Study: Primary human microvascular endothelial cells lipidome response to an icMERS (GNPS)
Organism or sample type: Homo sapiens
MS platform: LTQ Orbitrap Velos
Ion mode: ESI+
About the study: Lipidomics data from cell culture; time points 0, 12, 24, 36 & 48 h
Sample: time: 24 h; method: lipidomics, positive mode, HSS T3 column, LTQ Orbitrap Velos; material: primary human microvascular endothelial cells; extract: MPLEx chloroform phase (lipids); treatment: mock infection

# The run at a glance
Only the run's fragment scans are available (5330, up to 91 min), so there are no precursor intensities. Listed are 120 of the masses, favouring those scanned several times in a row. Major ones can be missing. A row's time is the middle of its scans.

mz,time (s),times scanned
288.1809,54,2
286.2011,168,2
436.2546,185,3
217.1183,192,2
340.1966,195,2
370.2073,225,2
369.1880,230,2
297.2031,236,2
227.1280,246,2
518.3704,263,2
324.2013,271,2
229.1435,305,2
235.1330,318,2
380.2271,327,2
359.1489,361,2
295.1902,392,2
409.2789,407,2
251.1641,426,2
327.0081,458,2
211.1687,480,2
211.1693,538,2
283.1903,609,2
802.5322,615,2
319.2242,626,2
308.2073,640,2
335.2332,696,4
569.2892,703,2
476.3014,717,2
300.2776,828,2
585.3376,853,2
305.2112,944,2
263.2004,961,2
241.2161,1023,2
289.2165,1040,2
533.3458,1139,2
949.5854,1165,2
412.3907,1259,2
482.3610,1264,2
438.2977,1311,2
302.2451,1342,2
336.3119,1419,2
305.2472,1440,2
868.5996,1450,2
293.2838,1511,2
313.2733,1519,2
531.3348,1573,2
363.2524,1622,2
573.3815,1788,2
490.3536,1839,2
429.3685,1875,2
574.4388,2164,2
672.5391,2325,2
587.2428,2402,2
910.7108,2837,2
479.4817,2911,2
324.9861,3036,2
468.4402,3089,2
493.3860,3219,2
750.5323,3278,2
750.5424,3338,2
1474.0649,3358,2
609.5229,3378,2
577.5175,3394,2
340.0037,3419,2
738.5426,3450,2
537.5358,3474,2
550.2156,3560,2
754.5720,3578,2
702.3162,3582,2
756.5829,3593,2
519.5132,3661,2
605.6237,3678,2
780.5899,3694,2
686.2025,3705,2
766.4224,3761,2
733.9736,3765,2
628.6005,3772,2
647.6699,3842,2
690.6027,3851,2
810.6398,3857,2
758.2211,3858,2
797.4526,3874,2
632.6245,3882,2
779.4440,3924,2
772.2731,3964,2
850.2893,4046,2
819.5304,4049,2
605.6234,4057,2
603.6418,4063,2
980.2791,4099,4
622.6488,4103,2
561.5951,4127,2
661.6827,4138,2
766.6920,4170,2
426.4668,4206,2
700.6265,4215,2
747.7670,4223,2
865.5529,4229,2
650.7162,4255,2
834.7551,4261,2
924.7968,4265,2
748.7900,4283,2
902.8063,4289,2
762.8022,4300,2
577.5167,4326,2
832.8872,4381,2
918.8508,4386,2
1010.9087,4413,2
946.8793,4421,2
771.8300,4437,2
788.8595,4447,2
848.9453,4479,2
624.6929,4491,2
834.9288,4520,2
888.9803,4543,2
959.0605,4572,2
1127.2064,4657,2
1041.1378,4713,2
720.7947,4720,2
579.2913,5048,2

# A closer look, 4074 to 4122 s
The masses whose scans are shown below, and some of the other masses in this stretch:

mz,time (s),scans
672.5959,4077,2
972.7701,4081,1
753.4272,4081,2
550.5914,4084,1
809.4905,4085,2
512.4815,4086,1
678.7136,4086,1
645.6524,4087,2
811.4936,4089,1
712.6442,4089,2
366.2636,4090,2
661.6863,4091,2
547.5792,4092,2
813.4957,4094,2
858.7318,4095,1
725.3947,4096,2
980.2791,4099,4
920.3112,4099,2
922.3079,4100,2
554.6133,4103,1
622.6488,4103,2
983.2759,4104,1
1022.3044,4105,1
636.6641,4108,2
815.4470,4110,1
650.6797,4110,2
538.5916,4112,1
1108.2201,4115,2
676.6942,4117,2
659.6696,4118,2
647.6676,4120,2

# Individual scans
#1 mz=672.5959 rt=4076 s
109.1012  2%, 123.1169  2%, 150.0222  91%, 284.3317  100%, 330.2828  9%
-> Candidate ion formulas, none certain: C40H82NO4S+ 0.35.

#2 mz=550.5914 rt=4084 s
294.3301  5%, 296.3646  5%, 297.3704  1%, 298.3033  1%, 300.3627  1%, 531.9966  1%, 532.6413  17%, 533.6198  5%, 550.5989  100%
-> Likely inorganic or metal-containing ion.

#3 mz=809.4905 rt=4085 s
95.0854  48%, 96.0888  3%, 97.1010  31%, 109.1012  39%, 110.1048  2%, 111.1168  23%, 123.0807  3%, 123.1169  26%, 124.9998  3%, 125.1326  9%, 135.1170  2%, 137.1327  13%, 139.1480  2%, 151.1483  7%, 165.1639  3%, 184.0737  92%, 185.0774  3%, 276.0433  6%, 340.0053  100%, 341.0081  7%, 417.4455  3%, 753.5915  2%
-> Fragments with one fitting formula: 151.1483 C11H19+, 137.1327 C10H17+, 125.1326 C9H17+, 123.1169 C9H15+, 111.1168 C8H15+, 109.1012 C8H13+, 97.1010 C7H13+, 95.0854 C7H11+.

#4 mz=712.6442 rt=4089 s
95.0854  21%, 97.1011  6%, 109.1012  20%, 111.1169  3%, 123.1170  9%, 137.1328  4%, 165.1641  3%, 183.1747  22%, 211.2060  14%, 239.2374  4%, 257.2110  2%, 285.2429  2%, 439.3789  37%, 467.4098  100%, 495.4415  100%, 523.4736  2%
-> Level 3: TG 40:0 | C43H82O6 | [M+NH4]+.
Peak assignments:
95.0854: C7H11+
97.1011: C7H13+
109.1012: C8H13+
123.1170: C9H15+
183.1747: C12H23O+
211.2060: C14H27O+
439.3789: C27H51O4+
467.4098: C29H55O4+
495.4415: C31H59O4+

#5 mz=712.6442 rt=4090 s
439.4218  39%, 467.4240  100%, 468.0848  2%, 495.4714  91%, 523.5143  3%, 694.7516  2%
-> Ion formula C43H86NO6+; adduct and structure open. A better scan would help confirm this. Much of the strong signal is not assigned to this ion.

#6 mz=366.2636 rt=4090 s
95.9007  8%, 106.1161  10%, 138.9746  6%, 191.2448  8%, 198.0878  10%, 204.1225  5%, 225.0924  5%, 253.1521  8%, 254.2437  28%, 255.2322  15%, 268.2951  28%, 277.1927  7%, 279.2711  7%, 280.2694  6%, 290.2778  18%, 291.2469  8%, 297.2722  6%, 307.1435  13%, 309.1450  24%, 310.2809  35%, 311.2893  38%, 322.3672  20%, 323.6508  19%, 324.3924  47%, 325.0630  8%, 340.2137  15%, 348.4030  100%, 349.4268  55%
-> Best ion formula, uncertain: C21H36NO4+. Much of the strong signal is not assigned to this ion.

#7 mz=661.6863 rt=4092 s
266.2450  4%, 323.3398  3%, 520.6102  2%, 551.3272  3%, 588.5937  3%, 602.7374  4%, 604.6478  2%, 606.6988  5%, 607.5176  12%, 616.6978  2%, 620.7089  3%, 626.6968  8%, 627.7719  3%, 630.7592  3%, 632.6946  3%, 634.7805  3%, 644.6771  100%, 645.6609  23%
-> Likely inorganic or metal-containing ion.

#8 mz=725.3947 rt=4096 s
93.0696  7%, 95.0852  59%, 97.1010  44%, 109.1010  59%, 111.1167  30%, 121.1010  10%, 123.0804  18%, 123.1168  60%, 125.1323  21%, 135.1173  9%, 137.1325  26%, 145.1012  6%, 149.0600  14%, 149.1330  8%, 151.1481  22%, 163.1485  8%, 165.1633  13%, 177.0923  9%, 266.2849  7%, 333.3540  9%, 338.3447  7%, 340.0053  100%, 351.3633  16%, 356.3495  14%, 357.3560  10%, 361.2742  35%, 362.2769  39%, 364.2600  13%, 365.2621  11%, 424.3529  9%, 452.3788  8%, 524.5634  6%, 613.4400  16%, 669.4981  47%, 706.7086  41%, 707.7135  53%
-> Fragments with one fitting formula: 165.1633 C12H21+, 163.1485 C12H19+, 151.1481 C11H19+, 149.1330 C11H17+, 145.1012 C11H13+, 137.1325 C10H17+, 135.1173 C10H15+, 125.1323 C9H17+, 123.1168 C9H15+, 123.0804 C8H11O+, 121.1010 C9H13+, 111.1167 C8H15+, 109.1010 C8H13+, 97.1010 C7H13+, 95.0852 C7H11+, 93.0696 C7H9+.

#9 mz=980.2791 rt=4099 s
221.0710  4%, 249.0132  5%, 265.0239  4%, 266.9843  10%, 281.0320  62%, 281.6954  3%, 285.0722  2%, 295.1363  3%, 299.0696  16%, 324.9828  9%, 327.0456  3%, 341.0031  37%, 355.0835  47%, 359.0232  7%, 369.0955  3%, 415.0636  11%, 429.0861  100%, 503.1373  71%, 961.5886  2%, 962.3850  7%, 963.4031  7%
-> Likely siloxane background ion. A better scan would help confirm this.

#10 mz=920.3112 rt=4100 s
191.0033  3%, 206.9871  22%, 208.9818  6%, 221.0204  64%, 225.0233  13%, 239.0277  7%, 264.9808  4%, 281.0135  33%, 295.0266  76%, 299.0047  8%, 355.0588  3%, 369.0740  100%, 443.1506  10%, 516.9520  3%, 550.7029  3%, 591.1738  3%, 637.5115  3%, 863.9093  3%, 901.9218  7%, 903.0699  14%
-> Likely siloxane background ion. A better scan would help confirm this.

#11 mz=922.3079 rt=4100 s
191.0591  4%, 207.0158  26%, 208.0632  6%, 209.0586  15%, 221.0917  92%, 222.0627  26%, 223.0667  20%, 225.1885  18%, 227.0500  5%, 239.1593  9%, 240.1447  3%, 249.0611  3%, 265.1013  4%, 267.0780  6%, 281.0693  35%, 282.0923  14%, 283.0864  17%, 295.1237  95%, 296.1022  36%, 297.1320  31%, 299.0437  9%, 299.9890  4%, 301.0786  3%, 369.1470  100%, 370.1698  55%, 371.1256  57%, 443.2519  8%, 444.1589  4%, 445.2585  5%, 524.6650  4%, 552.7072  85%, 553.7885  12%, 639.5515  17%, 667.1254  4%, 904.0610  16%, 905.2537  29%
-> Likely siloxane background ion. A better scan would help confirm this.

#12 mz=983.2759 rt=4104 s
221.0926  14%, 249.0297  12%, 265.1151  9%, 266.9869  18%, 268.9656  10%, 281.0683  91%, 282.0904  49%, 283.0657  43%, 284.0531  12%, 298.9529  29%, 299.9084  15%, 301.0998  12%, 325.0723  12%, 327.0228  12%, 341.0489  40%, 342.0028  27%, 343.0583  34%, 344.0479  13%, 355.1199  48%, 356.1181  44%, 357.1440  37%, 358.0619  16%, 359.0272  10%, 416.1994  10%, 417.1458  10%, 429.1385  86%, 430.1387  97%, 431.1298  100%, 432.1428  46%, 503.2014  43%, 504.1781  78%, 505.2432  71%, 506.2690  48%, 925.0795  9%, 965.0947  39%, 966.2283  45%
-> Likely siloxane background ion. A better scan would help confirm this.

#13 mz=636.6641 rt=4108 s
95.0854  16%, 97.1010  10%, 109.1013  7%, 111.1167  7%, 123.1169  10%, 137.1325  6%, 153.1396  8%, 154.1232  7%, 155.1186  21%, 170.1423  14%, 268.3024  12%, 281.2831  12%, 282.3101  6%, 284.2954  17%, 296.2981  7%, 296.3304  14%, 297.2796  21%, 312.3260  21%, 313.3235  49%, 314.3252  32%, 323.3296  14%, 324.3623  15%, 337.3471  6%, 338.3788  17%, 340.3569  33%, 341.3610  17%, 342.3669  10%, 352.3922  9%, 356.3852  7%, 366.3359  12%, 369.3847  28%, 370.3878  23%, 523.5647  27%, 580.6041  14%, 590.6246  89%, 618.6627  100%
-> Best ion formula, uncertain: C42H86NO2+. A better scan would help confirm this.

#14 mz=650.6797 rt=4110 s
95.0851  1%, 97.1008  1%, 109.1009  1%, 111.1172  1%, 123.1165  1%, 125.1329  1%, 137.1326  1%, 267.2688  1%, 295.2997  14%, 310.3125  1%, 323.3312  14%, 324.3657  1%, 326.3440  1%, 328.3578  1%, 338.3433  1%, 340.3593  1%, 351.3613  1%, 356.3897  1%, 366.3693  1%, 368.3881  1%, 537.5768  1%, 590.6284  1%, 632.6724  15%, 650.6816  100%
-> Best ion formula, uncertain: C43H88NO2+.
Peak assignments:
95.0851: C7H11+
97.1008: C7H13+
109.1009: C8H13+
111.1172: C8H15+
123.1165: C9H15+
267.2688: C18H35O+
295.2997: C20H39O+
323.3312: C22H43O+
328.3578: C21H46NO+
351.3613: C24H47O+
356.3897: C23H50NO+
632.6724: C43H86NO+ (loss of H2O)
650.6816: precursor

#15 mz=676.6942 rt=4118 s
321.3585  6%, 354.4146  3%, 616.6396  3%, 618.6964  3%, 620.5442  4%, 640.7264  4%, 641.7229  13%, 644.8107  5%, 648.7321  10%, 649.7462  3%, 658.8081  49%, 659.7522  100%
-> Likely inorganic or metal-containing ion.

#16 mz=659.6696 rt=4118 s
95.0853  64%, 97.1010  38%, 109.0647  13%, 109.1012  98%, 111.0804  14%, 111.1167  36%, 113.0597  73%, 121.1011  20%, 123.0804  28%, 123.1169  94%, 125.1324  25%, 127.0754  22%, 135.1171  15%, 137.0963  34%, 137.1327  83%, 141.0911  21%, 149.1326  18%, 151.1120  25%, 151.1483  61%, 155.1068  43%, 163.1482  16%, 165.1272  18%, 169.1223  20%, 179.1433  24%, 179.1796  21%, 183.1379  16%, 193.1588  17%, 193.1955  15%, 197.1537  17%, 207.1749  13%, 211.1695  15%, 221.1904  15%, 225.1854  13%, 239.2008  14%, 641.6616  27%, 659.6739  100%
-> Best ion formula, uncertain: C45H87O2+. Another ion of the same compound would help confirm this.
Peak assignments:
95.0853: C7H11+
97.1010: C7H13+
109.0647: C7H9O+
109.1012: C8H13+
111.0804: C7H11O+
111.1167: C8H15+
113.0597: C6H9O2+
121.1011: C9H13+
123.0804: C8H11O+
123.1169: C9H15+
125.1324: C9H17+
127.0754: C7H11O2+
135.1171: C10H15+
137.0963: C9H13O+
137.1327: C10H17+
141.0911: C8H13O2+
149.1326: C11H17+
151.1120: C10H15O+
151.1483: C11H19+
155.1068: C9H15O2+
163.1482: C12H19+
165.1272: C11H17O+
169.1223: C10H17O2+
179.1433: C12H19O+
179.1796: C13H23+
183.1379: C11H19O2+
193.1588: C13H21O+
193.1955: C14H25+
197.1537: C12H21O2+
207.1749: C14H23O+
211.1695: C13H23O2+
221.1904: C15H25O+
225.1854: C14H25O2+
239.2008: C15H27O2+
641.6616: C45H85O+ (loss of H2O)
659.6739: precursor

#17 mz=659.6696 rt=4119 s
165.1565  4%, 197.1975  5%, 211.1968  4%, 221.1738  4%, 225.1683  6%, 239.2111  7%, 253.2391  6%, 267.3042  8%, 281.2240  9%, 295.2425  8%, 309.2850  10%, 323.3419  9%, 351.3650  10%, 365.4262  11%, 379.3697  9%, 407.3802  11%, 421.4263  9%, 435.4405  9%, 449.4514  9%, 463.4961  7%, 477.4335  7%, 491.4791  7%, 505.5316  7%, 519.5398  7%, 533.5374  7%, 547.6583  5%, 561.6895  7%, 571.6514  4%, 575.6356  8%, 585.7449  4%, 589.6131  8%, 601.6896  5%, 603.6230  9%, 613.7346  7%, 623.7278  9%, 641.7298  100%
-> Best ion formula, uncertain: C45H87O2+. Another ion of the same compound would help confirm this. Much of the strong signal is not assigned to this ion.

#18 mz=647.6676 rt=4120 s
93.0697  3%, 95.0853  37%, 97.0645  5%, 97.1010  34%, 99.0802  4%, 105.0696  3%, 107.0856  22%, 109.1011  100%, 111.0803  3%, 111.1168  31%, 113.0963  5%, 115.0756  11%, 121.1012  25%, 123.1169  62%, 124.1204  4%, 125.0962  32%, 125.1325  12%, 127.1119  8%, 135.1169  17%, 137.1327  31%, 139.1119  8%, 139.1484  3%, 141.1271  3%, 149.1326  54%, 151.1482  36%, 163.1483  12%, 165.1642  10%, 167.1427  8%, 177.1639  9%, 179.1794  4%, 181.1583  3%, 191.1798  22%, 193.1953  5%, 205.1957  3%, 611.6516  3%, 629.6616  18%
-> C44H87O2+; most likely C44H86O2 as [M+H]+. No structure assigned.
Peak assignments:
95.0853: C7H11+
97.0645: C6H9O+
97.1010: C7H13+
99.0802: C6H11O+
107.0856: C8H11+
109.1011: C8H13+
111.1168: C8H15+
113.0963: C7H13O+
115.0756: C6H11O2+
121.1012: C9H13+
123.1169: C9H15+
125.0962: C8H13O+
125.1325: C9H17+
127.1119: C8H15O+
135.1169: C10H15+
137.1327: C10H17+
139.1119: C9H15O+
149.1326: C11H17+
151.1482: C11H19+
163.1483: C12H19+
165.1642: C12H21+
167.1427: C11H19O+
177.1639: C13H21+
191.1798: C14H23+
193.1953: C14H25+
629.6616: C44H85O+ (loss of H2O)

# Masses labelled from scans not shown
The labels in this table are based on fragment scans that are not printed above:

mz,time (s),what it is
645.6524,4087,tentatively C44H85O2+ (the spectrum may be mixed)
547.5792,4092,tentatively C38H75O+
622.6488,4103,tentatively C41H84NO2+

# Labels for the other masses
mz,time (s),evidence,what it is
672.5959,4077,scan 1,unlabelled
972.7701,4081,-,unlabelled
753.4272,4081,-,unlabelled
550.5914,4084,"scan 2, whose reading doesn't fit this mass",unlabelled
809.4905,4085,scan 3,unlabelled
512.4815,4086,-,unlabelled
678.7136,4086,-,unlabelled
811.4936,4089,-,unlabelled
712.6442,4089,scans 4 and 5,"TG 40:0, C43H82O6 [M+NH4]+"
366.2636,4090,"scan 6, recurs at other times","tentatively C21H36NO4+ (the spectrum may be mixed) (perhaps background, or a peak's tail)"
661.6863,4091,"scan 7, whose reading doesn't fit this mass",unlabelled
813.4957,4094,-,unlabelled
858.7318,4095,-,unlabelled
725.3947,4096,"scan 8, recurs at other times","unlabelled (perhaps background, or a peak's tail)"
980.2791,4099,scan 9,probably a siloxane background ion
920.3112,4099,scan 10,probably a siloxane background ion
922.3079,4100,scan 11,probably a siloxane background ion
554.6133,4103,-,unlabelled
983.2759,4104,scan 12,probably a siloxane background ion
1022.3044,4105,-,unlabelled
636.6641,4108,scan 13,tentatively C42H86NO2+
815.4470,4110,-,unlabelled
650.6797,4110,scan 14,tentatively C43H88NO2+
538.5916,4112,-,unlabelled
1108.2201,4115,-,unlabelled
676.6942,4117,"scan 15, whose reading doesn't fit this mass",unlabelled
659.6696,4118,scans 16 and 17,tentatively C45H87O2+
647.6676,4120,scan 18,probably C44H86O2 [M+H]+